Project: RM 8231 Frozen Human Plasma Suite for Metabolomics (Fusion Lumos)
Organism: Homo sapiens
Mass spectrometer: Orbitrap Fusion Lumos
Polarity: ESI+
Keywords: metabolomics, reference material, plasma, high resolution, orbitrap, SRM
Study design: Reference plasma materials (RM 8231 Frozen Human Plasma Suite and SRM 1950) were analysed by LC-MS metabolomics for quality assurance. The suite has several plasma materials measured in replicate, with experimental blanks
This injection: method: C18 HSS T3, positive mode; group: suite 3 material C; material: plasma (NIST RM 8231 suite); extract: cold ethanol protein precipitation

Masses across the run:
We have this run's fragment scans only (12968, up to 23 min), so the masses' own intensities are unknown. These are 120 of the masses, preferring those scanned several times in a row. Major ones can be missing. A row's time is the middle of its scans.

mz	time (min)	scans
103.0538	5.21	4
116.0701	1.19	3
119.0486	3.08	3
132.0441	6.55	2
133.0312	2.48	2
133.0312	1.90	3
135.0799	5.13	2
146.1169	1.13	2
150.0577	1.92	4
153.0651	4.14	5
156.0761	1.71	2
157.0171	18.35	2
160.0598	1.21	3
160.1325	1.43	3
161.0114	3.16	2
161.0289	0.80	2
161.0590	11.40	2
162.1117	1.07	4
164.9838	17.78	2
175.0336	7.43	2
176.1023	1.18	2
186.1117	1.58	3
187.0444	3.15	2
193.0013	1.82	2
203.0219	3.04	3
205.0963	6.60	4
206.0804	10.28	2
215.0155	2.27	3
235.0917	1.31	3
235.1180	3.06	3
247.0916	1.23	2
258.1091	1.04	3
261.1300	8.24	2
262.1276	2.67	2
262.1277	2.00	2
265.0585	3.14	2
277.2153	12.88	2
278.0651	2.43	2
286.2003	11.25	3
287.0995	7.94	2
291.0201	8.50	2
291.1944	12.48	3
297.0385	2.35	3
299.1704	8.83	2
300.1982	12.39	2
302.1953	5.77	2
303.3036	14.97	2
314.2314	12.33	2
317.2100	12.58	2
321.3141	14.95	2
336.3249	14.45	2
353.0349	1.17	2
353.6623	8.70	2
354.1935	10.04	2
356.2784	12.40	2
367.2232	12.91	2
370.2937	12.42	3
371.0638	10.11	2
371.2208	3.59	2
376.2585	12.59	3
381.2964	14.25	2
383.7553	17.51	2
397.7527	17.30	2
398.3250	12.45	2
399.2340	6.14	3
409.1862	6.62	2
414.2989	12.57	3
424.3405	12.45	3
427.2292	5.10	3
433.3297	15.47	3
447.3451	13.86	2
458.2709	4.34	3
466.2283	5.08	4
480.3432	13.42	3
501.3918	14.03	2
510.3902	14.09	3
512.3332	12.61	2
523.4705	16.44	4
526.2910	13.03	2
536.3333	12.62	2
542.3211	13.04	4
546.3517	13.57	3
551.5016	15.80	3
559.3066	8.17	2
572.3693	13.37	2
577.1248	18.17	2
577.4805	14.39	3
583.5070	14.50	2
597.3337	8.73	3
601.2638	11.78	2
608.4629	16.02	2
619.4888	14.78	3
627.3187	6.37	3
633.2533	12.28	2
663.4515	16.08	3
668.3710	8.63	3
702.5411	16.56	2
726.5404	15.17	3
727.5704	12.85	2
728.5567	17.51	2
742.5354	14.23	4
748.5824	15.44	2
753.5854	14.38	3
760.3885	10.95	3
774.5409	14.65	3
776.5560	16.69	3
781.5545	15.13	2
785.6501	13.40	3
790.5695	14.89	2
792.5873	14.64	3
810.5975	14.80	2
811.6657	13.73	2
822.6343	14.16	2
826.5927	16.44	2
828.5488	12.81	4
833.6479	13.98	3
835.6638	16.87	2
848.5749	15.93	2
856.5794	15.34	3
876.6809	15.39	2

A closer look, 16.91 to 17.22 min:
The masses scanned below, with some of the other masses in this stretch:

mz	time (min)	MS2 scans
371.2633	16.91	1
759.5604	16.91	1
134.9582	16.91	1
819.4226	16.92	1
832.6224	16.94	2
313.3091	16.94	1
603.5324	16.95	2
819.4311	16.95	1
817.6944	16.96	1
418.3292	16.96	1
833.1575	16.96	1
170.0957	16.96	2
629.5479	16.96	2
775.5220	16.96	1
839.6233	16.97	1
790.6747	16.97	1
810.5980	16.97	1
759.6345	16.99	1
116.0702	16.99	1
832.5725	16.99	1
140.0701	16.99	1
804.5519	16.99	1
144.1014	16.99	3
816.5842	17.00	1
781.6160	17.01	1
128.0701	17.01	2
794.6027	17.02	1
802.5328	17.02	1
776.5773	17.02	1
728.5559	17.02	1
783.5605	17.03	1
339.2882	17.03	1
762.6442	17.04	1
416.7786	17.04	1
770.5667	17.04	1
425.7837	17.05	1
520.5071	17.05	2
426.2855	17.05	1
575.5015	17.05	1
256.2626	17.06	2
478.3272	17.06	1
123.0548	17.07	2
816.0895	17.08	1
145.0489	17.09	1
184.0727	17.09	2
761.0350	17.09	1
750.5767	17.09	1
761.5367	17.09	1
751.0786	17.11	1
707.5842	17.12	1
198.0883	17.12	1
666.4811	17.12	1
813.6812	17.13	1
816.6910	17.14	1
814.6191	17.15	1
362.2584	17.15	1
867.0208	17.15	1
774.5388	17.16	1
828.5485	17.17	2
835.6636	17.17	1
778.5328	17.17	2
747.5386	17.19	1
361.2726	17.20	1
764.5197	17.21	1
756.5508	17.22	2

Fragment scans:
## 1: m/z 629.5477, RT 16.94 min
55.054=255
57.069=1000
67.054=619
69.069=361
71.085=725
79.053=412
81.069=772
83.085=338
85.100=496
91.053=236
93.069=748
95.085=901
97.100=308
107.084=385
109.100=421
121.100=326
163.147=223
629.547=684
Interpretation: Best ion formula, uncertain: C41H73O4+.
Peaks:
  629.547 C41H73O4+ precursor
  163.147 C12H19+
  121.100 C9H13+
  109.100 C8H13+
  107.084 C8H11+
  97.100 C7H13+
  95.085 C7H11+
  93.069 C7H9+
  91.053 C7H7+
  85.100 C6H13+
  83.085 C6H11+
  81.069 C6H9+
  79.053 C6H7+
  71.085 C5H11+
  69.069 C5H9+
  67.054 C5H7+
  57.069 C4H9+
  55.054 C4H7+

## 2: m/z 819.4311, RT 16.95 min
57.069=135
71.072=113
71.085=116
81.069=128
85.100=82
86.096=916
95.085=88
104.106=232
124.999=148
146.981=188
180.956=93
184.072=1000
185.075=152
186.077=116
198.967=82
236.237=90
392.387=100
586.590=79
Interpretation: Small ions: 104.106 C5H14NO+, 95.085 C7H11+, 86.096 C5H12N+, 85.100 C6H13+, 81.069 C6H9+, 71.085 C5H11+, 57.069 C4H9+. Possible markers: 104.106 (choline).

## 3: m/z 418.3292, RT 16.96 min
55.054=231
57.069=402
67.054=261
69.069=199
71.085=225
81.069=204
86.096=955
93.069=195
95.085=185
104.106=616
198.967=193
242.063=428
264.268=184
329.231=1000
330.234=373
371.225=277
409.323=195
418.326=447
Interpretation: Small ions: 104.106 C5H14NO+, 95.085 C7H11+, 93.069 C7H9+, 86.096 C5H12N+, 81.069 C6H9+, 71.085 C5H11+, 69.069 C5H9+, 67.054 C5H7+, 57.069 C4H9+, 55.054 C4H7+. Possible markers: 104.106 (choline).

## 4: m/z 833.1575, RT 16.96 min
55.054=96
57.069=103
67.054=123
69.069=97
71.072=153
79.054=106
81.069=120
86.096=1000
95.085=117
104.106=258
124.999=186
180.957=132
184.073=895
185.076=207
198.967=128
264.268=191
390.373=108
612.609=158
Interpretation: Small ions: 104.106 C5H14NO+, 95.085 C7H11+, 86.096 C5H12N+, 81.069 C6H9+, 79.054 C6H7+, 69.069 C5H9+, 67.054 C5H7+, 57.069 C4H9+, 55.054 C4H7+. Possible markers: 104.106 (choline).

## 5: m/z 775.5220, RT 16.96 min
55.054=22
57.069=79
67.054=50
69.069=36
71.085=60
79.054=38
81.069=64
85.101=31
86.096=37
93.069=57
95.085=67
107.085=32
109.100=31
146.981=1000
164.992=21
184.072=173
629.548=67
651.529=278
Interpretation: Small ions: 95.085 C7H11+, 93.069 C7H9+, 81.069 C6H9+, 71.085 C5H11+, 57.069 C4H9+.

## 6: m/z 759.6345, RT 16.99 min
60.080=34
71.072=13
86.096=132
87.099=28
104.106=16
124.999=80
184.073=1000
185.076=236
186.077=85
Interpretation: sphingomyelin; SM 38:1;O2; C43H87N2O6P; [M+H]+.
Peaks:
  184.073 C5H15NO4P+
  124.999 C2H6O4P+
  86.096 C5H12N+

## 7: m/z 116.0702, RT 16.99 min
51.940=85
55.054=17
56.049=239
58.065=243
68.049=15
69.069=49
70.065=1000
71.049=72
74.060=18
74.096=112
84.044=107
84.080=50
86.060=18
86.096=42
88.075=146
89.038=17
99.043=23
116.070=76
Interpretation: Tentatively Proline, O=C(O)C1CCCN1 (C5H9NO2, [M+H]+). Class: Carboxylic acids and derivatives.
Peaks:
  116.070 C5H10NO2+ precursor
  88.075 C4H10NO+ (loss of CO)
  84.044 C4H6NO+ (loss of CH4O)
  71.049 C4H7O+ (loss of CH3NO)
  70.065 C4H8N+ (loss of CH2O2)
  58.065 C3H8N+ (loss of C2H2O2)
  56.049 C3H6N+ (loss of C2H4O2)
Chance of each structure for C5H9NO2 [M+H]+:
  Proline, O=C(O)C1CCCN1 68%
  something else 32%

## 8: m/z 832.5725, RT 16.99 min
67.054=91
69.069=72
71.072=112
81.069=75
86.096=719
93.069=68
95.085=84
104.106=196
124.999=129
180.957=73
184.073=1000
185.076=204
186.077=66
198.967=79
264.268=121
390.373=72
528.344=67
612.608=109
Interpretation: Small ions: 104.106 C5H14NO+, 95.085 C7H11+, 93.069 C7H9+, 86.096 C5H12N+, 81.069 C6H9+, 69.069 C5H9+, 67.054 C5H7+. Possible markers: 104.106 (choline).

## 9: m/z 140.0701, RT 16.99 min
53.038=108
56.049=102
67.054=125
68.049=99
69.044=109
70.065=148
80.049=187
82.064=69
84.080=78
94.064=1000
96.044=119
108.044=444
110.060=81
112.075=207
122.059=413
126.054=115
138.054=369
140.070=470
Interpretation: The ion is C7H10NO2+.
Peaks:
  140.070 C7H10NO2+ precursor
  126.054 C6H8NO2+ (loss of CH2)
  122.059 C7H8NO+ (loss of H2O)
  112.075 C6H10NO+ (loss of CO)
  110.060 C6H8NO+ (loss of CH2O)
  108.044 C6H6NO+ (loss of CH4O)
  96.044 C5H6NO+ (loss of C2H4O)
  94.064 C6H8N+ (loss of CH2O2)
  84.080 C5H10N+ (loss of C2O2)
  82.064 C5H8N+ (loss of C2H2O2)
  80.049 C5H6N+ (loss of C2H4O2)
  70.065 C4H8N+ (loss of C3H2O2)
  68.049 C4H6N+ (loss of C3H4O2)
  67.054 C5H7+ (loss of C2H3NO2)
  56.049 C3H6N+ (loss of C4H4O2)
  53.038 C4H5+ (loss of C3H5NO2)
Chance of each structure:
  deferiprone, Cc1c(O)c(=O)ccn1C as [M+H]+ 7%
  5-(hydroxymethyl)-1-methylpyrrole-2-carbaldehyde, Cn1c(C=O)ccc1CO as [M+H]+ 6%
  1,4-dimethylpyridin-1-ium-2,3-diol, Cc1cc[n+](C)c(O)c1O as [M+H]+ 3%
  something else 84%

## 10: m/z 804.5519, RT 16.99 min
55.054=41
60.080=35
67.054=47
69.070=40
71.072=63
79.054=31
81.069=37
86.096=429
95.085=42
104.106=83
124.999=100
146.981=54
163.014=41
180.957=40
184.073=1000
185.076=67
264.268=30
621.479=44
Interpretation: C46H79NO8P+; most likely C46H78NO8P as [M+H]+. No structure assigned. Class: Glycerophospholipids.
Peaks:
  621.479 C34H70O7P+
  184.073 C5H15NO4P+
  163.014 C5H8O4P+
  124.999 C2H6O4P+
  104.106 C5H14NO+
  95.085 C7H11+
  86.096 C5H12N+
  67.054 C5H7+
  55.054 C4H7+

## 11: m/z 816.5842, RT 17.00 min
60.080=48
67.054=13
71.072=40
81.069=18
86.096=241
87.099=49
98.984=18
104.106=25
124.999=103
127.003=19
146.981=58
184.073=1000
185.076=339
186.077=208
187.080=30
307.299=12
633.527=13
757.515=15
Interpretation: Best ion formula, uncertain: C46H84NNaO7P+. Class: Glycerophospholipids.
Peaks:
  146.981 C2H5NaO4P+
  86.096 C5H12N+
  60.080 C3H10N+

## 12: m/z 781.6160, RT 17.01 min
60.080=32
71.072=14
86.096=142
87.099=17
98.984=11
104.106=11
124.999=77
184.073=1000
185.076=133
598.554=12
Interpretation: Appears at about the same time as scan 6, and the two masses fit one molecule, C43H87N2O6P, as [M+H]+ there and [M+Na]+ here. So this ion is probably C43H87N2NaO6P+.
Peaks:
  86.096 C5H12N+

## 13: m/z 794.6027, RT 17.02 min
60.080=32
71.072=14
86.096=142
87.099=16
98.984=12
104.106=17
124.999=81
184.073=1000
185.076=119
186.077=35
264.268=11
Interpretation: [M+H]+ of PC O-38:5, C46H84NO7P (rule-based lipid annotation). Sum composition; the individual chains are not resolved.
Peaks:
  184.073 C5H15NO4P+
  124.999 C2H6O4P+
  86.096 C5H12N+

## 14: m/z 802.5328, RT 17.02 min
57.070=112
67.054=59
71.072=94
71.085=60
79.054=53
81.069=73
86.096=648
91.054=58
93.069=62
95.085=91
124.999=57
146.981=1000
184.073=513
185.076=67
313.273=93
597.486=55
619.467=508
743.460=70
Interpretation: The ion is C44H78NNaO8P+. Class: Glycerophospholipids.
Peaks:
  619.467 C41H63O4+
  146.981 C2H5NaO4P+
  95.085 C7H11+
  93.069 C7H9+
  91.054 C7H7+
  86.096 C5H12N+
  81.069 C6H9+
  79.054 C6H7+
  71.085 C5H11+
  67.054 C5H7+
  57.070 C4H9+

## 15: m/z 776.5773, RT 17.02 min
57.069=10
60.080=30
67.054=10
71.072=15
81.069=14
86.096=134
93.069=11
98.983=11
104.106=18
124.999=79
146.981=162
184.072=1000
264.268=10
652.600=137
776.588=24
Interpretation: C42H83NO9P+; most likely C42H82NO9P as [M+H]+. No structure assigned. Class: Glycerophospholipids.
Peaks:
  184.072 C5H15NO4P+
  124.999 C2H6O4P+
  86.096 C5H12N+

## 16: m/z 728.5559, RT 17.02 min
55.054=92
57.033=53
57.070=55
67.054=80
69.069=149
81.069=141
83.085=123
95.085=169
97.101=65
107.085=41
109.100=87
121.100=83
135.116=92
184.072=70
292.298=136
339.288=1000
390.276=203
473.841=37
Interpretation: The ion is C41H79NO7P+.

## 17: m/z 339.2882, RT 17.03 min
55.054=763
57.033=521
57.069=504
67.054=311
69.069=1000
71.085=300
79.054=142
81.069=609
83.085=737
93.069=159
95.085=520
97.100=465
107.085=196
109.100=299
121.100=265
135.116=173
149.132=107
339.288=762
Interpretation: The ion is C21H39O3+. Class: Glycerolipids.
Peaks:
  339.288 C21H39O3+ precursor
  149.132 C11H17+
  135.116 C10H15+
  121.100 C9H13+
  109.100 C8H13+
  107.085 C8H11+
  97.100 C7H13+
  95.085 C7H11+
  93.069 C7H9+
  83.085 C6H11+
  81.069 C6H9+
  79.054 C6H7+
  71.085 C5H11+
  69.069 C5H9+
  67.054 C5H7+
  57.069 C4H9+
  57.033 C3H5O+
  55.054 C4H7+

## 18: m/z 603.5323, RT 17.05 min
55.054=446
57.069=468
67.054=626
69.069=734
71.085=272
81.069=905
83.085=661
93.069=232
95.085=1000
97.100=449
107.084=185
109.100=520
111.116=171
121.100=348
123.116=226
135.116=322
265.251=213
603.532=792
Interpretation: C39H71O4+; most likely C39H72O5 as [M+H-H2O]+. No structure assigned. Class: Glycerolipids.
Peaks:
  603.532 C39H71O4+ precursor
  265.251 C18H33O+
  135.116 C10H15+
  123.116 C9H15+
  121.100 C9H13+
  111.116 C8H15+
  109.100 C8H13+
  107.084 C8H11+
  97.100 C7H13+
  95.085 C7H11+
  93.069 C7H9+
  83.085 C6H11+
  81.069 C6H9+
  71.085 C5H11+
  69.069 C5H9+
  67.054 C5H7+
  57.069 C4H9+
  55.054 C4H7+

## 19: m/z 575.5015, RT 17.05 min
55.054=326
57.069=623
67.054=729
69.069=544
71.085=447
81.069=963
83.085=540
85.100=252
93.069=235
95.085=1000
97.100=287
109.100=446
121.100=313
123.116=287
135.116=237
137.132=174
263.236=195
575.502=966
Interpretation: C37H67O4+; most likely C37H68O5 as [M+H-H2O]+. No structure assigned. Class: Glycerolipids.
Peaks:
  575.502 C37H67O4+ precursor
  263.236 C18H31O+
  137.132 C10H17+
  135.116 C10H15+
  123.116 C9H15+
  121.100 C9H13+
  109.100 C8H13+
  97.100 C7H13+
  95.085 C7H11+
  93.069 C7H9+
  85.100 C6H13+
  83.085 C6H11+
  81.069 C6H9+
  71.085 C5H11+
  69.069 C5H9+
  67.054 C5H7+
  57.069 C4H9+
  55.054 C4H7+

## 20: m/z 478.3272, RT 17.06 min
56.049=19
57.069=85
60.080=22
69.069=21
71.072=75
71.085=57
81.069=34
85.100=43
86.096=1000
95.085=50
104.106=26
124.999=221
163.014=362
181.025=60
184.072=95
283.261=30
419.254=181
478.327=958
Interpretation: [M+H-H2O]+ of LPC 16:0, C24H50NO7P.
Peaks:
  478.327 C24H49NO6P+ precursor
  184.072 C5H15NO4P+
  181.025 C5H10O5P+
  163.014 C5H8O4P+
  124.999 C2H6O4P+
  95.085 C7H11+
  86.096 C5H12N+
  85.100 C6H13+
  71.085 C5H11+
  57.069 C4H9+

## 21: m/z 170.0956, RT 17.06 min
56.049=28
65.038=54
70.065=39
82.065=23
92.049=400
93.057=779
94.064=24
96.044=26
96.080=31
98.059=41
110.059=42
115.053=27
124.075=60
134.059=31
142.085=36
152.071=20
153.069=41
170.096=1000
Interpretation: The ion is C12H12N+. Class: Benzene and substituted derivatives.
Peaks:
  170.096 C12H12N+ precursor
  153.069 C12H9+ (loss of NH3)
  93.057 C6H7N+•
  92.049 C6H6N+ (loss of C6H6)
  70.065 C4H8N+
  65.038 C5H5+

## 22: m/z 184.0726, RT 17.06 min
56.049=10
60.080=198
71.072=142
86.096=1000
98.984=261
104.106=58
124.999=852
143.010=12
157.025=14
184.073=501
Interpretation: The ion is C5H15NO4P+. Possibly formed in the source.
Peaks:
  184.073 C5H15NO4P+ precursor
  124.999 C2H6O4P+ (loss of C3H9N)
  104.106 C5H14NO+ (loss of HPO3)
  98.984 H4O4P+ (loss of C5H11N)
  86.096 C5H12N+ (loss of H3PO4)
  60.080 C3H10N+

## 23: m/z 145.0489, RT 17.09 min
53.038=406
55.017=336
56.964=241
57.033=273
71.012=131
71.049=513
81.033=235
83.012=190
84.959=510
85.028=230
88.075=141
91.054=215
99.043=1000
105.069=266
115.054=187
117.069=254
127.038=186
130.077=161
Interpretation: The ion is C6H9O4+.
Peaks:
  127.038 C6H7O3+ (loss of H2O)
  99.043 C5H7O2+ (loss of CH2O2)
  85.028 C4H5O2+ (loss of C2H4O2)
  83.012 C4H3O2+ (loss of C2H6O2)
  81.033 C5H5O+ (loss of CH2O2 + H2O)
  71.049 C4H7O+ (loss of C2H2O3)
  71.012 C3H3O2+ (loss of C3H6O2)
  57.033 C3H5O+ (loss of C3H4O3)
  55.017 C3H3O+ (loss of C3H6O3)
  53.038 C4H5+ (loss of C2H4O4)

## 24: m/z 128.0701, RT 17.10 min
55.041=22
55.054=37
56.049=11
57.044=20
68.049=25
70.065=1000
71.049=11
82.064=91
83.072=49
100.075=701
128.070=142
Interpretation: The ion is C6H10NO2+.
Peaks:
  128.070 C6H10NO2+ precursor
  100.075 C5H10NO+ (loss of CO)
  82.064 C5H8N+ (loss of CH2O2)
  70.065 C4H8N+ (loss of C2H2O2)

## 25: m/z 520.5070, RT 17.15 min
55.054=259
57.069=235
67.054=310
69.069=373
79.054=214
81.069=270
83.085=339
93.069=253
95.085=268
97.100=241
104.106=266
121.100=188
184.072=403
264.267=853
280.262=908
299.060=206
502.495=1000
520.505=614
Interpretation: Formula only (level 4): ion C34H66NO2+; adduct uncertain.
Peaks:
  520.505 C34H66NO2+ precursor
  502.495 C34H64NO+ (loss of H2O)
  280.262 C18H34NO+
  264.267 C18H34N+
  121.100 C9H13+
  104.106 C5H14NO+
  97.100 C7H13+
  95.085 C7H11+
  93.069 C7H9+
  83.085 C6H11+
  81.069 C6H9+
  79.054 C6H7+
  69.069 C5H9+
  67.054 C5H7+
  57.069 C4H9+
  55.054 C4H7+

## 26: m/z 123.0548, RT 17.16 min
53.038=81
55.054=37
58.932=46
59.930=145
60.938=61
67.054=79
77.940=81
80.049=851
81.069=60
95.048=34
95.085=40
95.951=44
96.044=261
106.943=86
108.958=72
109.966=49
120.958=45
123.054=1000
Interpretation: C6H6N2O, seen as [M+H]+; assigned to Nicotinamide, NC(=O)c1cccnc1. Class: Pyridines and derivatives.
Peaks:
  123.054 C6H7N2O+ precursor
  96.044 C5H6NO+ (loss of HCN)
  80.049 C5H6N+ (loss of HNCO)
  67.054 C5H7+ (loss of CN2O)
  55.054 C4H7+ (loss of C2N2O)
  53.038 C4H5+ (loss of C2H2N2O)
Chance of each structure for C6H6N2O [M+H]+:
  Nicotinamide, NC(=O)c1cccnc1 96%
  something else 4%

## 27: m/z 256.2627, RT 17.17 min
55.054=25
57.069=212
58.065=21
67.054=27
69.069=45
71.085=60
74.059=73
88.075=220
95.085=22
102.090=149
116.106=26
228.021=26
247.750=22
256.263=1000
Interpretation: Putatively Palmitamide (C16H33NO, [M+H]+): CCCCCCCCCCCCCCCC(N)=O In shorthand, FA 16:0 amide. Chain, branch and double-bond positions are not determined. Compound class: Fatty Acyls.
Peaks:
  256.263 C16H34NO+ precursor
  116.106 C6H14NO+
  102.090 C5H12NO+
  95.085 C7H11+
  88.075 C4H10NO+
  74.059 C3H8NO+
  71.085 C5H11+
  69.069 C5H9+
  67.054 C5H7+
  57.069 C4H9+
  55.054 C4H7+

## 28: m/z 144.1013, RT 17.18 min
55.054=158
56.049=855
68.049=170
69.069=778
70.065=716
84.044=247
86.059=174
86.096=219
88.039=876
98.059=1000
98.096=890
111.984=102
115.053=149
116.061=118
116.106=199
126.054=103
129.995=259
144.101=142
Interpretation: The ion is C7H14NO2+.
Peaks:
  144.101 C7H14NO2+ precursor
  116.106 C6H14NO+ (loss of CO)
  98.096 C6H12N+ (loss of CH2O2)
  98.059 C5H8NO+ (loss of C2H6O)
  88.039 C3H6NO2+ (loss of C4H8)
  86.096 C5H12N+ (loss of C2H2O2)
  86.059 C4H8NO+ (loss of C3H6O)
  84.044 C4H6NO+ (loss of C3H8O)
  70.065 C4H8N+ (loss of C3H6O2)
  69.069 C5H9+ (loss of C2H5NO2)
  68.049 C4H6N+ (loss of C3H8O2)
  56.049 C3H6N+ (loss of C4H8O2)
  55.054 C4H7+ (loss of C3H7NO2)

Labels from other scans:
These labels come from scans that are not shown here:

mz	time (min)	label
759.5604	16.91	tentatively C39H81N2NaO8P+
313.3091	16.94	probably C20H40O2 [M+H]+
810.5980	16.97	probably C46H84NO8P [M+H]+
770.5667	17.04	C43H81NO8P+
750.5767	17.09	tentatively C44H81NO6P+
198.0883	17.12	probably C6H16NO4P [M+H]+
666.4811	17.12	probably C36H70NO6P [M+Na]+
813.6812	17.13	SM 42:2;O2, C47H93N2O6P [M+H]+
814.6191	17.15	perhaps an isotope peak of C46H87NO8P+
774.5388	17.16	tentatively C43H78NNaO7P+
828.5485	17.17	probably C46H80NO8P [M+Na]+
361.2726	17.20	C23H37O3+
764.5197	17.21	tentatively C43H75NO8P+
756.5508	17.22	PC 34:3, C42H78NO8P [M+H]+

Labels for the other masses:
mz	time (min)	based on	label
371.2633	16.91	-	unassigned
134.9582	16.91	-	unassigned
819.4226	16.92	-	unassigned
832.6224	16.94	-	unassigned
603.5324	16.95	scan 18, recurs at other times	probably C39H72O5 [M+H-H2O]+ (perhaps background, or a peak's tail)
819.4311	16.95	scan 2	unassigned
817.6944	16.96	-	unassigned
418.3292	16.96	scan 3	unassigned
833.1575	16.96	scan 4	unassigned
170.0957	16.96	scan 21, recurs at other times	C12H12N+ (perhaps background, or a peak's tail)
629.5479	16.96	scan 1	tentatively C41H73O4+
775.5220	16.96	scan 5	unassigned
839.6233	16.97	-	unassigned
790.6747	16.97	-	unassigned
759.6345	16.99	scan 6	SM 38:1;O2, C43H87N2O6P [M+H]+
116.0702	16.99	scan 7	tentatively Proline, C5H9NO2 [M+H]+
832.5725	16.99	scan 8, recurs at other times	unassigned (perhaps background, or a peak's tail)
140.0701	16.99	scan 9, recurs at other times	C7H10NO2+ (perhaps background, or a peak's tail)
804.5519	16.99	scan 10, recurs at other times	probably C46H78NO8P [M+H]+ (perhaps background, or a peak's tail)
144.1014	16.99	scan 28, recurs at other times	C7H14NO2+ (perhaps background, or a peak's tail)
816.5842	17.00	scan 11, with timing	probably [M+Na]+ of the molecule that gives 794.6027 (PC O-38:5)
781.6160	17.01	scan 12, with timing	probably [M+Na]+ of the molecule that gives 759.6345 (SM 38:1;O2)
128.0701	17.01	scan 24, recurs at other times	C6H10NO2+ (perhaps background, or a peak's tail)
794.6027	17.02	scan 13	PC O-38:5, C46H84NO7P [M+H]+
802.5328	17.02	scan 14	C44H78NNaO8P+
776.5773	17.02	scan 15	probably C42H82NO9P [M+H]+
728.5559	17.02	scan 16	probably C41H79NO7P+
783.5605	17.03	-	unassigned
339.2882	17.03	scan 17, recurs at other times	C21H39O3+ (perhaps background, or a peak's tail)
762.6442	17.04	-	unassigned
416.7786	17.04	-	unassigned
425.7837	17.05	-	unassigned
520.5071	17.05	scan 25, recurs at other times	C34H66NO2+ (perhaps background, or a peak's tail)
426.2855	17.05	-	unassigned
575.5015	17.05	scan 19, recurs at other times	probably C37H68O5 [M+H-H2O]+ (perhaps background, or a peak's tail)
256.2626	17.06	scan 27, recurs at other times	putatively Palmitamide or an isomer, C16H33NO [M+H]+, usually a lab contaminant (perhaps background, or a peak's tail)
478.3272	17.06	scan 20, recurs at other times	LPC 16:0, C24H50NO7P [M+H-H2O]+ (perhaps background, or a peak's tail)
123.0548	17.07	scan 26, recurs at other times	Nicotinamide, C6H6N2O [M+H]+ (perhaps background, or a peak's tail)
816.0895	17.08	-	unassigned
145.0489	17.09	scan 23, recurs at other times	C6H9O4+ (perhaps background, or a peak's tail)
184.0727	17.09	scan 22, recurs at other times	C5H15NO4P+ (perhaps background, or a peak's tail)
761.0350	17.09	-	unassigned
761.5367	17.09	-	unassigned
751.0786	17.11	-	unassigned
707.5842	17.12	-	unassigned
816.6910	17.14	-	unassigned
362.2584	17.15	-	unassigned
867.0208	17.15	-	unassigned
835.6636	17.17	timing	probably [M+Na]+ of the molecule that gives 813.6812 (SM 42:2;O2)
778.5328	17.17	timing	probably [M+Na]+ of the molecule that gives 756.5508 (PC 34:3)
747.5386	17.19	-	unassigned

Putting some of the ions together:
- At 16.99 min, 2 masses probably come from one molecule, SM 38:1;O2 (C43H87N2O6P): 759.6345 [M+H]+ and 781.6160 [M+Na]+.
- At 17.02 min, 2 masses probably come from one molecule, PC O-38:5 (C46H84NO7P): 794.6027 [M+H]+ and 816.5842 [M+Na]+.
- At 17.13 min, 2 masses probably come from one molecule, SM 42:2;O2 (C47H93N2O6P): 813.6812 [M+H]+ and 835.6636 [M+Na]+.
- At 17.22 min, 2 masses probably come from one molecule, PC 34:3 (C42H78NO8P): 756.5508 [M+H]+ and 778.5328 [M+Na]+.